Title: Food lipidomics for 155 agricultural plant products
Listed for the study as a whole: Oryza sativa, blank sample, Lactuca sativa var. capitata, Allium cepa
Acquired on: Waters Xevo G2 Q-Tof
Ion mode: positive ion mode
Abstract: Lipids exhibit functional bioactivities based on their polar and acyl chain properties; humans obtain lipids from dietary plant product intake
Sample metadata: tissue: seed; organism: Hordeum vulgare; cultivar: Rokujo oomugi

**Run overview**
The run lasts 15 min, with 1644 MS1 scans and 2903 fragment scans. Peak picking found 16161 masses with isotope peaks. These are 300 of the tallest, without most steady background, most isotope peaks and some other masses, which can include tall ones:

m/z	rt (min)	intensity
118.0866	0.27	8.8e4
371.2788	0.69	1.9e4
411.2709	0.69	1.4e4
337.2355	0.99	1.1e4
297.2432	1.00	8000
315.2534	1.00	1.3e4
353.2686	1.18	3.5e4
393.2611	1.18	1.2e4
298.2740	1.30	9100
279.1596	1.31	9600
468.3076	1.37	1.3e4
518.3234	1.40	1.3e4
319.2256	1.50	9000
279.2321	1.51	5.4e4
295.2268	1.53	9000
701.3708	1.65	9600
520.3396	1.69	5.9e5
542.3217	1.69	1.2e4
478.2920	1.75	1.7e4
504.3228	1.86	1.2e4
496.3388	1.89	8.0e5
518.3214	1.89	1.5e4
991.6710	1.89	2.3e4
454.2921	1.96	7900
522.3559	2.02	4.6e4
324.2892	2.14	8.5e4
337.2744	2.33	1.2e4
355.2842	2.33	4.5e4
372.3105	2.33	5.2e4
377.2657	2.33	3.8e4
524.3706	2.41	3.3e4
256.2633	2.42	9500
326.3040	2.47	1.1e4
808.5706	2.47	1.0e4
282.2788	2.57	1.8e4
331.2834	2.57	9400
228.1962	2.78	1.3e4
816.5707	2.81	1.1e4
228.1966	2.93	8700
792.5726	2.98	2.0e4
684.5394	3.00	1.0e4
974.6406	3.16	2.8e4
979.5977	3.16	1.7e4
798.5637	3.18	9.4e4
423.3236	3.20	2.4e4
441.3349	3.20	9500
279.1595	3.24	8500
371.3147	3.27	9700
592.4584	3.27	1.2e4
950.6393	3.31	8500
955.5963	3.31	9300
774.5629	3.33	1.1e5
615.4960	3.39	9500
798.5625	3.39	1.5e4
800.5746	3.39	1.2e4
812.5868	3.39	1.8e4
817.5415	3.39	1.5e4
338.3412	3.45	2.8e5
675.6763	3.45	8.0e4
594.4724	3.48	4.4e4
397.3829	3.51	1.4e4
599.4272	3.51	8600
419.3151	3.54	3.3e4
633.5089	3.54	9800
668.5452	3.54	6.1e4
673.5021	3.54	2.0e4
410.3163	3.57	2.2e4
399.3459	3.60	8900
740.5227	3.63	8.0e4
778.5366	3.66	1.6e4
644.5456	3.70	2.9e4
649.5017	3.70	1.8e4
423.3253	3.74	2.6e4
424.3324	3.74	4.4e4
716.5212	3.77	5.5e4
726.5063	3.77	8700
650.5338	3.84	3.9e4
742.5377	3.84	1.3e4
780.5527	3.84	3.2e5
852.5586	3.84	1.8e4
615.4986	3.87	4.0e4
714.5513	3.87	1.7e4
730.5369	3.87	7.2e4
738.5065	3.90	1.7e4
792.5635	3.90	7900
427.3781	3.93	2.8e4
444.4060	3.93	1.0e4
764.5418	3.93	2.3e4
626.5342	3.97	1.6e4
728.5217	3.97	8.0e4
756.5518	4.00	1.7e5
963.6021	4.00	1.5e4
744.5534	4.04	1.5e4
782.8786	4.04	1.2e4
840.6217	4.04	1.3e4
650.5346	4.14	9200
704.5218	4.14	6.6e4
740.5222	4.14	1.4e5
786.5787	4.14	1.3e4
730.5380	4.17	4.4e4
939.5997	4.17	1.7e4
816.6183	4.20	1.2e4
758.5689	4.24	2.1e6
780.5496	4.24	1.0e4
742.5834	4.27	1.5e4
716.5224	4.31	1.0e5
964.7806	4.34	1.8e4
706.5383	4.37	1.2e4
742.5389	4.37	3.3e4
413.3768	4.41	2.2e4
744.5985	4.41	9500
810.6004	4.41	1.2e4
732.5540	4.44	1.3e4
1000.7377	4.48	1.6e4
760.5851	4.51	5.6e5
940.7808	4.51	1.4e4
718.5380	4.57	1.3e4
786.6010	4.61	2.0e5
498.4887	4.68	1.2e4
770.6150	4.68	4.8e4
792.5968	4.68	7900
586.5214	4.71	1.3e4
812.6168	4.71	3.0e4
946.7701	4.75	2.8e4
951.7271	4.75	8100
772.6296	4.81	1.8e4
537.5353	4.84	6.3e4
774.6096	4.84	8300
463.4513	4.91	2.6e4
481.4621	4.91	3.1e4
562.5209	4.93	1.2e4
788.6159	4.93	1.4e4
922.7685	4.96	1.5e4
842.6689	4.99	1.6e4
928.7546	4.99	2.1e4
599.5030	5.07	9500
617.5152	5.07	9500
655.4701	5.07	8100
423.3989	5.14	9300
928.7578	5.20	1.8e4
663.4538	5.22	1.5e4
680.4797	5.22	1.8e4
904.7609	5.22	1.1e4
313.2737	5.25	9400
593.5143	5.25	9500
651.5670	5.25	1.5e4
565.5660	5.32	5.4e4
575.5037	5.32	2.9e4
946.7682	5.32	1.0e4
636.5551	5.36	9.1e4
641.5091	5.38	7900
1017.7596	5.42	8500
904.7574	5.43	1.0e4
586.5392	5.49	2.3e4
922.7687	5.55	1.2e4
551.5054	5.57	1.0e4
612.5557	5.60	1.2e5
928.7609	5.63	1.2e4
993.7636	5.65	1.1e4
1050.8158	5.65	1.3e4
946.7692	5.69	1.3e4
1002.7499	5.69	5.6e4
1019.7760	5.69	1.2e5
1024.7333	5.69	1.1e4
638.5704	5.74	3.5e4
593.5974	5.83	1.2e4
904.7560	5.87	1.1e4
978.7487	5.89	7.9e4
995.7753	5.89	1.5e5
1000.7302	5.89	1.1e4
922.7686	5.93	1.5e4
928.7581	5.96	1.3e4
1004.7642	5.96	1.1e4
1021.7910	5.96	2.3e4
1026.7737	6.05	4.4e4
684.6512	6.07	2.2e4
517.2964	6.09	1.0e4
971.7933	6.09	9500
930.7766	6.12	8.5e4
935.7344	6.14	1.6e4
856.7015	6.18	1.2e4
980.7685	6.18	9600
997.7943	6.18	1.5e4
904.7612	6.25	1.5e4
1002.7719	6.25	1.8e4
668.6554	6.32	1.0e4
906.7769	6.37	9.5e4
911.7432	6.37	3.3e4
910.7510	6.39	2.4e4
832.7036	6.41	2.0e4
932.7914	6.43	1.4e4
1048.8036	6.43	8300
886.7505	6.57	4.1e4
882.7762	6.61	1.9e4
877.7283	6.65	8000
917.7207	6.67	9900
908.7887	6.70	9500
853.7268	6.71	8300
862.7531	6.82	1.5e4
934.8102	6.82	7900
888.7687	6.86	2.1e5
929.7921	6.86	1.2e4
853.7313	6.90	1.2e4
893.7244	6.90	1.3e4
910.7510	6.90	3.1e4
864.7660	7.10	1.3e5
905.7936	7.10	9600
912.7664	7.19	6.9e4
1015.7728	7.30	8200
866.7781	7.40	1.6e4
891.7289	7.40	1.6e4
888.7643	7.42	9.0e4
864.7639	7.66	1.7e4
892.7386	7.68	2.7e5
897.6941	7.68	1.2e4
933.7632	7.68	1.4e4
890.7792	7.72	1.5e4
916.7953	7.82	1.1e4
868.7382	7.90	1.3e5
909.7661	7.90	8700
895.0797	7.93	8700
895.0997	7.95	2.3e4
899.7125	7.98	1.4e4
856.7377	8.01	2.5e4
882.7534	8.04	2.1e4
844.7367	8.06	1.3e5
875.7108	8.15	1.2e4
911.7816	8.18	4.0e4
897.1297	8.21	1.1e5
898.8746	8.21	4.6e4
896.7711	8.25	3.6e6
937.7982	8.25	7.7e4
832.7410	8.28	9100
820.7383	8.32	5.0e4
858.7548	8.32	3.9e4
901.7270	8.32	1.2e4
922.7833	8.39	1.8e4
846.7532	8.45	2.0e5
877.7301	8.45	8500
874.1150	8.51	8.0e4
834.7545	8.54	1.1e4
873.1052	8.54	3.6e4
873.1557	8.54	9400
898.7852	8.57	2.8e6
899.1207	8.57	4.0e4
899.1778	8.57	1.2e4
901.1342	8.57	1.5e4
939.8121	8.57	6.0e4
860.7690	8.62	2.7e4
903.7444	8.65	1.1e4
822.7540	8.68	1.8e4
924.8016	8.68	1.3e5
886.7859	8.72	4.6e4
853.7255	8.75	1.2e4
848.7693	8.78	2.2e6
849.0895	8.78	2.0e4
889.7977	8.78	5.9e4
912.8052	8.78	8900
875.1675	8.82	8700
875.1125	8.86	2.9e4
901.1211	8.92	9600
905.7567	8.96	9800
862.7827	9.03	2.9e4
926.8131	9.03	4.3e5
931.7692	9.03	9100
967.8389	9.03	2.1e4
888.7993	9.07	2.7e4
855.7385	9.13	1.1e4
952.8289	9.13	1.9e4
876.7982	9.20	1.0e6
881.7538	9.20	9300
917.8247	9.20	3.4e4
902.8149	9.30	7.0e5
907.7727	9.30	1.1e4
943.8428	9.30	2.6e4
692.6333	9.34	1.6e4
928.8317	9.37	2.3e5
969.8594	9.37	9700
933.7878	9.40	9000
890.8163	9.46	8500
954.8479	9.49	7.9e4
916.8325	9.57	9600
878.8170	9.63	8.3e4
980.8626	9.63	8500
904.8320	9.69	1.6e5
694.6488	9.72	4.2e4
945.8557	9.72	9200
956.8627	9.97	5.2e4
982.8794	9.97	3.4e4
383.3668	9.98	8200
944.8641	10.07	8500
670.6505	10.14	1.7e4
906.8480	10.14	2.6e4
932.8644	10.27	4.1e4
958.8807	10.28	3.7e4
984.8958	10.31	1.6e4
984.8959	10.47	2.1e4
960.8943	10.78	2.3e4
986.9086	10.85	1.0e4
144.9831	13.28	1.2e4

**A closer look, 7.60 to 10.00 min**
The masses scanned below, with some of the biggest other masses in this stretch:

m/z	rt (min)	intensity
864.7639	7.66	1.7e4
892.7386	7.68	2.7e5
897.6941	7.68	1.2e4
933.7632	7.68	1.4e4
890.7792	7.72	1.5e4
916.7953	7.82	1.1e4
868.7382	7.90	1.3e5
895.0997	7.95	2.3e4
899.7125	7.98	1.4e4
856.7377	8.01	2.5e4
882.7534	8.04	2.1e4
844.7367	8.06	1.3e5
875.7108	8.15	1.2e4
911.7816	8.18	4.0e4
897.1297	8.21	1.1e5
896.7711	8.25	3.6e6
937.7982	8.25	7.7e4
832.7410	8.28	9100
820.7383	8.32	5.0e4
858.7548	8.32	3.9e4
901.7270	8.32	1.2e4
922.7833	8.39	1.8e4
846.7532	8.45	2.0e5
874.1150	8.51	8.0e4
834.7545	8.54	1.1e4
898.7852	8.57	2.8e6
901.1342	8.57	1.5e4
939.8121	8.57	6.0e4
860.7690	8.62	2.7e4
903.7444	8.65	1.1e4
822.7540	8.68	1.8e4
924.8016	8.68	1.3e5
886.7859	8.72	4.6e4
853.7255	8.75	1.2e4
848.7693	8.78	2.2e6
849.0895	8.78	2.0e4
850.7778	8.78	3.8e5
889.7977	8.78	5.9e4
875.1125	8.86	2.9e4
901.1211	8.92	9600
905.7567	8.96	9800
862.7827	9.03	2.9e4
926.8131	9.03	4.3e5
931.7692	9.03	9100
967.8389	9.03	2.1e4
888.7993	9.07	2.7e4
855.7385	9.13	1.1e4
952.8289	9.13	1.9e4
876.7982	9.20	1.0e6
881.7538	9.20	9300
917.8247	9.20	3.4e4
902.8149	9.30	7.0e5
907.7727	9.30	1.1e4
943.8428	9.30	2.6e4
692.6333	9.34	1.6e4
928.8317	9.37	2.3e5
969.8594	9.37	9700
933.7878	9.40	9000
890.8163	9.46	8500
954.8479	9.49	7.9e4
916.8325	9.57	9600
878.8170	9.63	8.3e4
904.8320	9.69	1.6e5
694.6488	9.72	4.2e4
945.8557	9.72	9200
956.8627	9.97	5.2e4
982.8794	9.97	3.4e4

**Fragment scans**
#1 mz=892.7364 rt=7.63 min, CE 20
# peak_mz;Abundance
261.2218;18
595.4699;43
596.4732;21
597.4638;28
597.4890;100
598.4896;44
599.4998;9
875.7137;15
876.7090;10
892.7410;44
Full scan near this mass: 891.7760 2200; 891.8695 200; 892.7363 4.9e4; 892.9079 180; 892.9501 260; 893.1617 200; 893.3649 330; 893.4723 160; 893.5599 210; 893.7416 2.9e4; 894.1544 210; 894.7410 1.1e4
triacylglycerol; TG 54:8; C57H94O6; [M+NH4]+.
Peak assignments:
- 892.7410 precursor
- 876.7090 C56H94NO6+ loss of CH4
- 875.7137 C57H95O6+ loss of NH3
- 599.4998 C39H67O4+
- 597.4890 C39H65O4+
- 595.4699 C39H63O4+
- 261.2218 C18H29O+

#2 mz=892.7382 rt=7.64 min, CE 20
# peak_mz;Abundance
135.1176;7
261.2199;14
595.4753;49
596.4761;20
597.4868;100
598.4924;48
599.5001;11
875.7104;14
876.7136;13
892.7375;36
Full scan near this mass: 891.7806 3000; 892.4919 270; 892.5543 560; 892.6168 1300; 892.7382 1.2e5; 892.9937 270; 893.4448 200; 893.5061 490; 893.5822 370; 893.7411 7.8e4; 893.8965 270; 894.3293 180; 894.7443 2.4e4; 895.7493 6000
[M+NH4]+ of TG 54:8, C57H94O6 (rule-based lipid annotation). Sum composition; the individual chains are not resolved.
Peak assignments:
- 892.7375 precursor
- 876.7136 C56H94NO6+ loss of CH4
- 875.7104 C57H95O6+ loss of NH3
- 599.5001 C39H67O4+
- 597.4868 C39H65O4+
- 595.4753 C39H63O4+
- 261.2199 C18H29O+
- 135.1176 C10H15+

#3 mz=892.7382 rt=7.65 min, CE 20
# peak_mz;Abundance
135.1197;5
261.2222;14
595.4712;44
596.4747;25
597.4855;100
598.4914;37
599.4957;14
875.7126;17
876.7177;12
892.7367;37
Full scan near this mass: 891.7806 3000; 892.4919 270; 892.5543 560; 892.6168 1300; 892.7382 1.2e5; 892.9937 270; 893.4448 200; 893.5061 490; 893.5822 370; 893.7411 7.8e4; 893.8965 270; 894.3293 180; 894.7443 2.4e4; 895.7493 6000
[M+NH4]+ of TG 54:8, C57H94O6 (rule-based lipid annotation).
Peak assignments:
- 892.7367 precursor
- 875.7126 C57H95O6+ loss of NH3
- 597.4855 C39H65O4+
- 595.4712 C39H63O4+
- 261.2222 C18H29O+

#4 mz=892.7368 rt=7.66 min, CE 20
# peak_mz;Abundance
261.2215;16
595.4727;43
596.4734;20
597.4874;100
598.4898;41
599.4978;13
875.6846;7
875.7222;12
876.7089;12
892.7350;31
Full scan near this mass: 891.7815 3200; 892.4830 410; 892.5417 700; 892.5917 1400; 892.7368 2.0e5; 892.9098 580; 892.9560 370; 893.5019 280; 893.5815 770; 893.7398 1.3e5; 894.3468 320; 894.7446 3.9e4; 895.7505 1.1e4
[M+NH4]+ of TG 54:8, C57H94O6 (rule-based lipid annotation). Only the total of carbons and double bonds is known.
Peak assignments:
- 892.7350 precursor
- 876.7089 C56H94NO6+ loss of CH4
- 597.4874 C39H65O4+
- 595.4727 C39H63O4+
- 261.2215 C18H29O+

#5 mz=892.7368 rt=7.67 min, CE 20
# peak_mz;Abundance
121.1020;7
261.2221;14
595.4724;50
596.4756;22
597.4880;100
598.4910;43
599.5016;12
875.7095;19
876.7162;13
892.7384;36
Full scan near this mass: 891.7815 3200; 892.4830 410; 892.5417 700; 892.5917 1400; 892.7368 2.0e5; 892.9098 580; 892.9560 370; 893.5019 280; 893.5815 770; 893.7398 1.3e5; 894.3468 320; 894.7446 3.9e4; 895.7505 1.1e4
Level 3: TG 54:8 | C57H94O6 | [M+NH4]+. Only the total of carbons and double bonds is known.
Peak assignments:
- 892.7384 precursor
- 875.7095 C57H95O6+ loss of NH3
- 599.5016 C39H67O4+
- 597.4880 C39H65O4+
- 595.4724 C39H63O4+
- 261.2221 C18H29O+
- 121.1020 C9H13+

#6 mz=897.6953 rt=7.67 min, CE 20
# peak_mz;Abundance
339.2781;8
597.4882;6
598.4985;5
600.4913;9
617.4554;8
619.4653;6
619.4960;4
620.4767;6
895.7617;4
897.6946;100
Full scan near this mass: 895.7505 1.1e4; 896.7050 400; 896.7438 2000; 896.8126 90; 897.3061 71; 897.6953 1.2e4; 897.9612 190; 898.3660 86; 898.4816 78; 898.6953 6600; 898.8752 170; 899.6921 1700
Appears at about the same time as scan 1, and together they fit one molecule, C57H94O6, as [M+NH4]+ there and [M+Na]+ here. So this ion is probably C57H94NaO6+.
Peak assignments:
- 897.6946 precursor
- 619.4653 C39H64NaO4+

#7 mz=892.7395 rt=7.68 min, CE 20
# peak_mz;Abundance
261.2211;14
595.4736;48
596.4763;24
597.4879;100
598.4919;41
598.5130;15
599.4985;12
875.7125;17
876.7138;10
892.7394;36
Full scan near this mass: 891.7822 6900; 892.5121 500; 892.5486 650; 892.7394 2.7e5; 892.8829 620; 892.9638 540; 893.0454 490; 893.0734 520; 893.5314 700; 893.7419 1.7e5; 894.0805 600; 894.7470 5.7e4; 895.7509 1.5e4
triacylglycerol; TG 54:8; C57H94O6; [M+NH4]+.
Peak assignments:
- 892.7394 precursor
- 876.7138 C56H94NO6+ loss of CH4
- 875.7125 C57H95O6+ loss of NH3
- 599.4985 C39H67O4+
- 597.4879 C39H65O4+
- 595.4736 C39H63O4+
- 261.2211 C18H29O+

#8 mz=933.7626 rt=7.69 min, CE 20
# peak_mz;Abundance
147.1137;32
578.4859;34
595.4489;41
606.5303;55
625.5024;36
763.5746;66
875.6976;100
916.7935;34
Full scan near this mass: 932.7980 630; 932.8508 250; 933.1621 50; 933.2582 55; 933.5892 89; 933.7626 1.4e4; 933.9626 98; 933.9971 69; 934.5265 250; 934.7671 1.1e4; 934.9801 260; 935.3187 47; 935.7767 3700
Ion formula C59H101N2O6+; adduct and structure open. This ion alone may not settle the call. (p = 0.91).
Peak assignments:
- 595.4489 C37H59N2O4+
- 147.1137 C6H15N2O2+

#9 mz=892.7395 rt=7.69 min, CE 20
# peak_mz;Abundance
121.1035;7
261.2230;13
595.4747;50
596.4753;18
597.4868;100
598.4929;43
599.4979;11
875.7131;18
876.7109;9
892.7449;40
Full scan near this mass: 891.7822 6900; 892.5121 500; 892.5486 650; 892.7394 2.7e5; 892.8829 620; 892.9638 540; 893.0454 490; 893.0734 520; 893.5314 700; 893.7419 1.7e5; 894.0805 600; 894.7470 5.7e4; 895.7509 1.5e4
Level 3: TG 54:8 | C57H94O6 | [M+NH4]+.
Peak assignments:
- 892.7449 precursor
- 876.7109 C56H94NO6+ loss of CH4
- 875.7131 C57H95O6+ loss of NH3
- 597.4868 C39H65O4+
- 595.4747 C39H63O4+
- 261.2230 C18H29O+

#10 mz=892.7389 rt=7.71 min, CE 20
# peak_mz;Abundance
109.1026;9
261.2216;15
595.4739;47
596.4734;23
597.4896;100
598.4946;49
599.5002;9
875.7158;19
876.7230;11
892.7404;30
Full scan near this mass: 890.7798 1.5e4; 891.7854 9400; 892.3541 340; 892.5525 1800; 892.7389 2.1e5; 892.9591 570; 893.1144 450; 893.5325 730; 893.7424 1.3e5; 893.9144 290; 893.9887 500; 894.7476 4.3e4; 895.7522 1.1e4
Lipid: TG 54:8 (C57H94O6, [M+NH4]+). Only the total of carbons and double bonds is known.
Peak assignments:
- 892.7404 precursor
- 875.7158 C57H95O6+ loss of NH3
- 597.4896 C39H65O4+
- 595.4739 C39H63O4+
- 261.2216 C18H29O+

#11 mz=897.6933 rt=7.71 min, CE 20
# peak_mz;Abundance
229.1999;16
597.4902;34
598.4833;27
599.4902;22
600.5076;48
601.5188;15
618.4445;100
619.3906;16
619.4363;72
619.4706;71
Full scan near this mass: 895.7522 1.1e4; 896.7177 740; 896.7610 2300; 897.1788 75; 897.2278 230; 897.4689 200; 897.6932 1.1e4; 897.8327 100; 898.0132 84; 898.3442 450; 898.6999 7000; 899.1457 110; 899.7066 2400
Elutes with scan 1, and together they fit one molecule, C57H94O6, as [M+NH4]+ there and [M+Na]+ here. So this ion is probably C57H94NaO6+.

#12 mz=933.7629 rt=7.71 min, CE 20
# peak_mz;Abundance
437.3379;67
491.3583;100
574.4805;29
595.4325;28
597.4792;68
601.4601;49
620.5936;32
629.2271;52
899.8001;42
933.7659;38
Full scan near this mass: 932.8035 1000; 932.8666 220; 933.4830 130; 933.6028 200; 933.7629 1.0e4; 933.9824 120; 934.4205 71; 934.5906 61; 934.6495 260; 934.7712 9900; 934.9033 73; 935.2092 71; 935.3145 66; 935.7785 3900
Ion formula C59H101N2O6+; adduct and structure open. This ion alone may not settle the call. (p = 0.97).
Peak assignments:
- 933.7659 precursor
- 620.5936 C40H78NO3+
- 597.4792 C34H65N2O6+
- 595.4325 C38H59O5+
- 574.4805 C36H64NO4+

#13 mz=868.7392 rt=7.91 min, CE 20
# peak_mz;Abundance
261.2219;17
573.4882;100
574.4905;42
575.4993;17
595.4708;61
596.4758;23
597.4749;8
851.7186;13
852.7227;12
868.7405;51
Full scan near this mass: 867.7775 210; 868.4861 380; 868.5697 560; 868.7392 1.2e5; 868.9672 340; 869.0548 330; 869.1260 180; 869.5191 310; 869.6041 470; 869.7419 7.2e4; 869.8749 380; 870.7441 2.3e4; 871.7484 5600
triacylglycerol; TG 52:6; C55H94O6; [M+NH4]+.
Peak assignments:
- 868.7405 precursor
- 851.7186 C55H95O6+ loss of NH3
- 595.4708 C39H63O4+
- 575.4993 C37H67O4+
- 573.4882 C37H65O4+
- 261.2219 C18H29O+

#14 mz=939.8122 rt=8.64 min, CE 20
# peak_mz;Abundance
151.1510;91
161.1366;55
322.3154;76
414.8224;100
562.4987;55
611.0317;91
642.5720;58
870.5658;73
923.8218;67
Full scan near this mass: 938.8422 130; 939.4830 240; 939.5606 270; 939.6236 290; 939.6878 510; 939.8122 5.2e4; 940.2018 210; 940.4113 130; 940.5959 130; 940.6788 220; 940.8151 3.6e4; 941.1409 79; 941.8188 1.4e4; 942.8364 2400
Ion formula C59H107N2O6+; adduct and structure open. This ion alone may not settle the call. Much of the strong signal is not assigned to this ion.

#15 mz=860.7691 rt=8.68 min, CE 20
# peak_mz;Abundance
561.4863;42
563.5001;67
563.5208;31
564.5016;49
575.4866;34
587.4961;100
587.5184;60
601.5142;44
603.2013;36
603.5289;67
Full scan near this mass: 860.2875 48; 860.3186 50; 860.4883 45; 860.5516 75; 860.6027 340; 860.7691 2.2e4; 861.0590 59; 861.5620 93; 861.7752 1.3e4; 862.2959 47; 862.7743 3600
Ion formula C54H102NO6+; adduct and structure open. (p = 0.94). Likely class: Glycerolipids.
Peak assignments:
- 601.5142 C39H69O4+
- 564.5016 C35H66NO4+
- 563.5001 C36H67O4+
- 561.4863 C36H65O4+

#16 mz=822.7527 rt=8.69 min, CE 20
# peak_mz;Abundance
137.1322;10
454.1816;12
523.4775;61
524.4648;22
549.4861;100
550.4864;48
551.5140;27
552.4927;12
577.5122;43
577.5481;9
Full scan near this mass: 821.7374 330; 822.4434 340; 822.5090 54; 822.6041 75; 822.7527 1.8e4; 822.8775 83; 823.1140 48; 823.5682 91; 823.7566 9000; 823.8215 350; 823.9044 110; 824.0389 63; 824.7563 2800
Ion formula C51H100NO6+; adduct and structure open. (p = 0.97). Likely class: Glycerolipids. A better scan would help confirm this.
Peak assignments:
- 550.4864 C34H64NO4+
- 549.4861 C35H65O4+
- 524.4648 C32H62NO4+
- 137.1322 C10H17+

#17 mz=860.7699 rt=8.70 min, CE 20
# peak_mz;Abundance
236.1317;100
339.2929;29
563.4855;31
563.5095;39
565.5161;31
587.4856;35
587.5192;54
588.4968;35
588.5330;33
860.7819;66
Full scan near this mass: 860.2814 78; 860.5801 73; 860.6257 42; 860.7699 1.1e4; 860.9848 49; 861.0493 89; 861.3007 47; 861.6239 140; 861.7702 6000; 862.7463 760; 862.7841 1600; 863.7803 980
Best ion formula, uncertain: C54H102NO6+.

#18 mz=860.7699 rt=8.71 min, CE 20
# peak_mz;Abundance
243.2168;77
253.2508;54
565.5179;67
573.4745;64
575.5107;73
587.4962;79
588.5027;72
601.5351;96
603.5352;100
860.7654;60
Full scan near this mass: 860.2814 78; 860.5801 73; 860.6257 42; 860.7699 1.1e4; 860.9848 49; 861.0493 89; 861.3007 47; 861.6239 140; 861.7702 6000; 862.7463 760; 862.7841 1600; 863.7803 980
Best ion formula, uncertain: C54H102NO6+. (p = 0.84). Likely class: Glycerolipids.
Peak assignments:
- 860.7654 precursor
- 603.5352 C39H71O4+
- 601.5351 C36H73O6+
- 588.5027 C37H66NO4+
- 565.5179 C36H69O4+
- 253.2508 C17H33O+

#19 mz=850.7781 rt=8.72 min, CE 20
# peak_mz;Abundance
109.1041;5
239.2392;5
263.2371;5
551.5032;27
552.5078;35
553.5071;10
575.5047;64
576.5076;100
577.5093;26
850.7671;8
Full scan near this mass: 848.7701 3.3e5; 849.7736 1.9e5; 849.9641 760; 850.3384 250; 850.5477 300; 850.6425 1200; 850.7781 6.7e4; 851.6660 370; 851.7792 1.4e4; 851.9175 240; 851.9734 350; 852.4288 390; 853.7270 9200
Best ion formula, uncertain: C53H102NO6+.

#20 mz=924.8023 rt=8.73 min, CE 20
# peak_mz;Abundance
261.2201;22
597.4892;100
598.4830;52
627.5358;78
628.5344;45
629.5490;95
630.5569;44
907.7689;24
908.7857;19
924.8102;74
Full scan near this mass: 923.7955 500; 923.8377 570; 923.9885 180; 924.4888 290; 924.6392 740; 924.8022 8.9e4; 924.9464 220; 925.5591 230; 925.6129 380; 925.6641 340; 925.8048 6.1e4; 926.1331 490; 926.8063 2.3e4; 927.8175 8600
Ion formula C59H106NO6+; adduct and structure open. (p = 0.98). Likely class: Glycerolipids. A better scan would help confirm this.
Peak assignments:
- 924.8102 precursor
- 907.7689 C59H103O6+ loss of NH3
- 629.5490 C41H73O4+
- 628.5344 C40H70NO4+
- 627.5358 C41H71O4+
- 598.4830 C38H64NO4+
- 597.4892 C39H65O4+
- 261.2201 C18H29O+

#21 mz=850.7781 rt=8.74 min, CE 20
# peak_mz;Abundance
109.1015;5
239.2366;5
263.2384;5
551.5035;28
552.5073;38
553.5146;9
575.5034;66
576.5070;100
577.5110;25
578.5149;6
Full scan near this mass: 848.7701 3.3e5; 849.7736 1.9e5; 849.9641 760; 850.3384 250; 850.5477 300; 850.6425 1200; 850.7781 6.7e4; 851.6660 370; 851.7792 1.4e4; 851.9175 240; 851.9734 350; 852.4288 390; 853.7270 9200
Best ion formula, uncertain: C53H102NO6+.

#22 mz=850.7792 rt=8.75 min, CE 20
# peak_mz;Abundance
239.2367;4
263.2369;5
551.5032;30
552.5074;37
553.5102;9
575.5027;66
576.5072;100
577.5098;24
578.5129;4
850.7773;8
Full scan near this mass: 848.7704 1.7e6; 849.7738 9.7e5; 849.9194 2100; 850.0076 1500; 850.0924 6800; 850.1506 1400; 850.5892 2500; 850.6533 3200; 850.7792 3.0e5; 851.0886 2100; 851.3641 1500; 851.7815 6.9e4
Best ion formula, uncertain: C53H102NO6+.

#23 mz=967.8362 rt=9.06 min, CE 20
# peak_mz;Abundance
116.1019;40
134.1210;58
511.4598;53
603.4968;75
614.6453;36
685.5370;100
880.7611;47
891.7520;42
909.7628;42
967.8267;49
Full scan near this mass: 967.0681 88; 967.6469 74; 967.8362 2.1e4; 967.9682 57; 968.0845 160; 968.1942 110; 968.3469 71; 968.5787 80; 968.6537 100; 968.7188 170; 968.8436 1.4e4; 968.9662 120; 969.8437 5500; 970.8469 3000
Best ion formula, uncertain: C61H111N2O6+. This ion alone may not settle the call. (p = 0.89).
Peak assignments:
- 909.7628 C57H101N2O6+ loss of C4H10
- 685.5370 C43H73O6+
- 603.4968 C38H67O5+
- 511.4598 C34H59N2O+

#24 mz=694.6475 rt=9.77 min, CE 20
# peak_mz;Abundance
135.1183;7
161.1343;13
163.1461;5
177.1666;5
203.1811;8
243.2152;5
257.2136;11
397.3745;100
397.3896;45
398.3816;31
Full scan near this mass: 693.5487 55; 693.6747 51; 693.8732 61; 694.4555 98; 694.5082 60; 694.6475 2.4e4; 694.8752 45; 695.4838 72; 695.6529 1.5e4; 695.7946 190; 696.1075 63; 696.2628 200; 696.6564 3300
Ion formula C47H84NO2+; adduct and structure open. A better scan would help confirm this. Much of the strong signal is not assigned to this ion.

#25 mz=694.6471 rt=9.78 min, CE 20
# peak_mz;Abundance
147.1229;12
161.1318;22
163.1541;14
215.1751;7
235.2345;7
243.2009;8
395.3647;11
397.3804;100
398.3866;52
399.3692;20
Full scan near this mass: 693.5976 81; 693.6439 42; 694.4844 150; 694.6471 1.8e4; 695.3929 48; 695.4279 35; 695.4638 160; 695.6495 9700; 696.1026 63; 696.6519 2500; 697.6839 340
Likely formula C47H80O2 ([M+NH4]+, ion C47H84NO2+). (p = 0.98). Likely class: Steroids and steroid derivatives.
Peak assignments:
- 397.3804 C29H49+
- 395.3647 C29H47+
- 161.1318 C12H17+

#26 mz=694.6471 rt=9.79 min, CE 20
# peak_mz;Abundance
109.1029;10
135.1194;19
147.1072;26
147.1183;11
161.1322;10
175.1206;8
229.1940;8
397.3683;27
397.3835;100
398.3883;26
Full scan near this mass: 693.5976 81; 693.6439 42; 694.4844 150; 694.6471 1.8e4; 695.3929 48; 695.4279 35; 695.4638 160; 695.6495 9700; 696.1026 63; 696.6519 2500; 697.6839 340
Ion formula C47H84NO2+; adduct and structure open. (p = 0.98). Likely class: Steroids and steroid derivatives. A better scan would help confirm this.
Peak assignments:
- 397.3835 C29H49+
- 229.1940 C17H25+
- 161.1322 C12H17+

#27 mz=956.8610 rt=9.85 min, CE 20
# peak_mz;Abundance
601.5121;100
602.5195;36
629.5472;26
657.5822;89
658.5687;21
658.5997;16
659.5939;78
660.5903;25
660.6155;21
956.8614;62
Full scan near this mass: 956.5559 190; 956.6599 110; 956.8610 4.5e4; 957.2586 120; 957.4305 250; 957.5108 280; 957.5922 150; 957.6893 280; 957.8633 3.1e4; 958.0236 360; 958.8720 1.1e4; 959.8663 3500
Ion formula C61H114NO6+; adduct and structure open. (p = 1.00). Likely class: Glycerolipids.
Peak assignments:
- 956.8614 precursor
- 660.6155 C39H82NO6+
- 660.5903 C42H78NO4+
- 659.5939 C43H79O4+
- 658.5997 C39H80NO6+
- 657.5822 C43H77O4+
- 629.5472 C41H73O4+
- 602.5195 C38H68NO4+

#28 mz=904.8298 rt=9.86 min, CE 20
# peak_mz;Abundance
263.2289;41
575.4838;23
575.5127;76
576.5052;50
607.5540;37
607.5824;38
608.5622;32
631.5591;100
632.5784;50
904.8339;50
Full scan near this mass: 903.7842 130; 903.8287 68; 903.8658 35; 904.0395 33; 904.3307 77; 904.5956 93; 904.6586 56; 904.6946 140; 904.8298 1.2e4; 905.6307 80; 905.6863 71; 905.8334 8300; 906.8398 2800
Ion formula C57H110NO6+; adduct and structure open.

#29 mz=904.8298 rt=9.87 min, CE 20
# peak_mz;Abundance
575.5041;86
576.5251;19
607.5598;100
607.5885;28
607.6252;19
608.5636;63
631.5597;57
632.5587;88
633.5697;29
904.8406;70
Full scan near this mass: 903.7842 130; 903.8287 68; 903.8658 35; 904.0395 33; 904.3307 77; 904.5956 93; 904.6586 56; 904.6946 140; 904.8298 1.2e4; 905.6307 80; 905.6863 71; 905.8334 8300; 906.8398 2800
Ion formula C57H110NO6+; adduct and structure open. (p = 0.96). Likely class: Glycerolipids.
Peak assignments:
- 904.8406 precursor
- 632.5587 C40H74NO4+
- 608.5636 C38H74NO4+
- 575.5041 C37H67O4+

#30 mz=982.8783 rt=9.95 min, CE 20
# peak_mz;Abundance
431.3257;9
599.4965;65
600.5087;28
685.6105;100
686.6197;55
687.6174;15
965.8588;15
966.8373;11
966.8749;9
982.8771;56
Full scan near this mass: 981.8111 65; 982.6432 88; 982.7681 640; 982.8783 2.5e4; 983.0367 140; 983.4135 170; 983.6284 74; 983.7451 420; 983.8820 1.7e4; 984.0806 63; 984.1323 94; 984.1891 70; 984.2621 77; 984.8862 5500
Tentative: TG 60:5 (C63H112O6, [M+NH4]+). Sum composition; the individual chains are not resolved. Belongs to triacylglycerol.
Peak assignments:
- 982.8771 precursor
- 965.8588 C63H113O6+ loss of NH3
- 685.6105 C45H81O4+

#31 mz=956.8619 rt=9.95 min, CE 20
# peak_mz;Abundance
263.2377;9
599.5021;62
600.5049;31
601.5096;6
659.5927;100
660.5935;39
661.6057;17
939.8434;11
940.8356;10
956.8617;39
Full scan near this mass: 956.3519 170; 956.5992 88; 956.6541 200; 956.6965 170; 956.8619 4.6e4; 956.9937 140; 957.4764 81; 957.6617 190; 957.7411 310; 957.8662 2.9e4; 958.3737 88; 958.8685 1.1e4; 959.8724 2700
Ion formula C61H114NO6+; adduct and structure open. (p = 1.00). Likely class: Glycerolipids.
Peak assignments:
- 956.8617 precursor
- 940.8356 C60H110NO6+ loss of CH4
- 939.8434 C61H111O6+ loss of NH3
- 659.5927 C43H79O4+
- 599.5021 C39H67O4+
- 263.2377 C18H31O+

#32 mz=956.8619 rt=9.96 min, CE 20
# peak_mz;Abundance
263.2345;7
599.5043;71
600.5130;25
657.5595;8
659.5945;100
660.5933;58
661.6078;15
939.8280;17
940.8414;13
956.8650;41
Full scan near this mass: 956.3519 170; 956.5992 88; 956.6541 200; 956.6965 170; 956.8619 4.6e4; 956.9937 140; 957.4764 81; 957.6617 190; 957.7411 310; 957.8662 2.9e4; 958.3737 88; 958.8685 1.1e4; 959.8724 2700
Ion formula C61H114NO6+; adduct and structure open. (p = 1.00). Likely class: Glycerolipids.
Peak assignments:
- 956.8650 precursor
- 661.6078 C43H81O4+
- 660.5933 C42H78NO4+
- 659.5945 C43H79O4+
- 599.5043 C39H67O4+

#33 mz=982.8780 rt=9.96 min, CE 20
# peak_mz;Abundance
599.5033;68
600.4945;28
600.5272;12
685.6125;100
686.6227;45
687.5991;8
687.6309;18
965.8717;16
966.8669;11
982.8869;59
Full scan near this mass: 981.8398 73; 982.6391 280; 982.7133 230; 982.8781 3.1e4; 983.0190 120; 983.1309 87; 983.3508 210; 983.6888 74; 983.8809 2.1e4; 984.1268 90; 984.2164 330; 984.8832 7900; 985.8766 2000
Ion formula C63H116NO6+; adduct and structure open. (p = 0.99). Likely class: Glycerolipids.
Peak assignments:
- 982.8869 precursor
- 687.6309 C45H83O4+
- 685.6125 C45H81O4+
- 600.4945 C38H66NO4+
- 599.5033 C39H67O4+

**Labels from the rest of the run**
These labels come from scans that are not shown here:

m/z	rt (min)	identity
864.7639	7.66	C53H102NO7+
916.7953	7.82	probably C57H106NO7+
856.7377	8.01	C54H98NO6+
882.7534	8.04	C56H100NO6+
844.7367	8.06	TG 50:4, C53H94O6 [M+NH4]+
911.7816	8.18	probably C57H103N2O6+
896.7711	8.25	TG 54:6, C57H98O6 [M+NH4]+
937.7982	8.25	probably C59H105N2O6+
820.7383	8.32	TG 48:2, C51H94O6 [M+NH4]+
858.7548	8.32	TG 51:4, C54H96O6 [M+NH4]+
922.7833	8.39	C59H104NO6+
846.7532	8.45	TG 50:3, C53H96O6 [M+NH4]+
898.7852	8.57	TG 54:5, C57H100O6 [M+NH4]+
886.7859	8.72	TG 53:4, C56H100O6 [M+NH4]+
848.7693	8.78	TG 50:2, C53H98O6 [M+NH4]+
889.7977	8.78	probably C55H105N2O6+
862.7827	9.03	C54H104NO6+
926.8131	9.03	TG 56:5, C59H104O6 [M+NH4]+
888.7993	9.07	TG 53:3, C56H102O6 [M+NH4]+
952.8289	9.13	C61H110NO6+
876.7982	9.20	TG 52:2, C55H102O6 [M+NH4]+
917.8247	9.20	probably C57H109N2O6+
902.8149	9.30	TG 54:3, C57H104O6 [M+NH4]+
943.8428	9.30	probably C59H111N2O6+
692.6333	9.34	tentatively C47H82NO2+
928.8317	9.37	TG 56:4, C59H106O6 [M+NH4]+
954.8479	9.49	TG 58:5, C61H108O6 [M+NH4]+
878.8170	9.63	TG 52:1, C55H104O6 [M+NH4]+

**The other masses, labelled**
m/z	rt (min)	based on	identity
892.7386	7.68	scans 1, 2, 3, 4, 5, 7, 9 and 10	TG 54:8, C57H94O6 [M+NH4]+
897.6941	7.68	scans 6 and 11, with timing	probably [M+Na]+ of the molecule that gives 892.7386 (TG 54:8)
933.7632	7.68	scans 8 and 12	probably C59H101N2O6+
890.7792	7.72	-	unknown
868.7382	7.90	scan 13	TG 52:6, C55H94O6 [M+NH4]+
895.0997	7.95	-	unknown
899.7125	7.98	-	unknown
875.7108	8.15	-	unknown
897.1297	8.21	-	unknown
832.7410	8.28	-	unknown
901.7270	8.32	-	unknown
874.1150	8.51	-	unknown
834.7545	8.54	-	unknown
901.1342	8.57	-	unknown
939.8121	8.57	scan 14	probably C59H107N2O6+ (the spectrum may be mixed)
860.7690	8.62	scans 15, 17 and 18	C54H102NO6+
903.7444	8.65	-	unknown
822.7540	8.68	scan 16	probably C51H100NO6+
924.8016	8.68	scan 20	probably C59H106NO6+
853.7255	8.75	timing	probably [M+Na]+ of the molecule that gives 848.7693 (TG 50:2)
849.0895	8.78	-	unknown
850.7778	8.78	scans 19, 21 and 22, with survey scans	probably an isotope peak of 848.7693
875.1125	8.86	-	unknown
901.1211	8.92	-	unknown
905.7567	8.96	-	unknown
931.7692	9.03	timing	probably [M+Na]+ of the molecule that gives 926.8131 (TG 56:5)
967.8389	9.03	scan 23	tentatively C61H111N2O6+
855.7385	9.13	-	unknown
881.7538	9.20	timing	probably [M+Na]+ of the molecule that gives 876.7982 (TG 52:2)
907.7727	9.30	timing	probably [M+Na]+ of the molecule that gives 902.8149 (TG 54:3)
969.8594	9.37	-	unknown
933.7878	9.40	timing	probably [M+Na]+ of the molecule that gives 928.8317 (TG 56:4)
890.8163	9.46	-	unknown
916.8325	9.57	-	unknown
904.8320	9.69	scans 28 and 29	probably C57H110NO6+
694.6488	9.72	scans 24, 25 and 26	probably C47H80O2 [M+NH4]+
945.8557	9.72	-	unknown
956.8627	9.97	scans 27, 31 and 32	C61H114NO6+
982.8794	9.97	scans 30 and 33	tentatively TG 60:5 or an isomer, C63H112O6 [M+NH4]+

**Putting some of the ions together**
- At 7.68 min, 2 masses probably come from one molecule, TG 54:8 (C57H94O6): 892.7386 [M+NH4]+ and 897.6941 [M+Na]+.
- At 8.78 min, 2 masses probably come from one molecule, TG 50:2 (C53H98O6): 848.7693 [M+NH4]+ and 853.7255 [M+Na]+.
- At 9.03 min, 2 masses probably come from one molecule, TG 56:5 (C59H104O6): 926.8131 [M+NH4]+ and 931.7692 [M+Na]+.
- At 9.20 min, 2 masses probably come from one molecule, TG 52:2 (C55H102O6): 876.7982 [M+NH4]+ and 881.7538 [M+Na]+.
- At 9.30 min, 2 masses probably come from one molecule, TG 54:3 (C57H104O6): 902.8149 [M+NH4]+ and 907.7727 [M+Na]+.
- At 9.37 min, 2 masses probably come from one molecule, TG 56:4 (C59H106O6): 928.8317 [M+NH4]+ and 933.7878 [M+Na]+.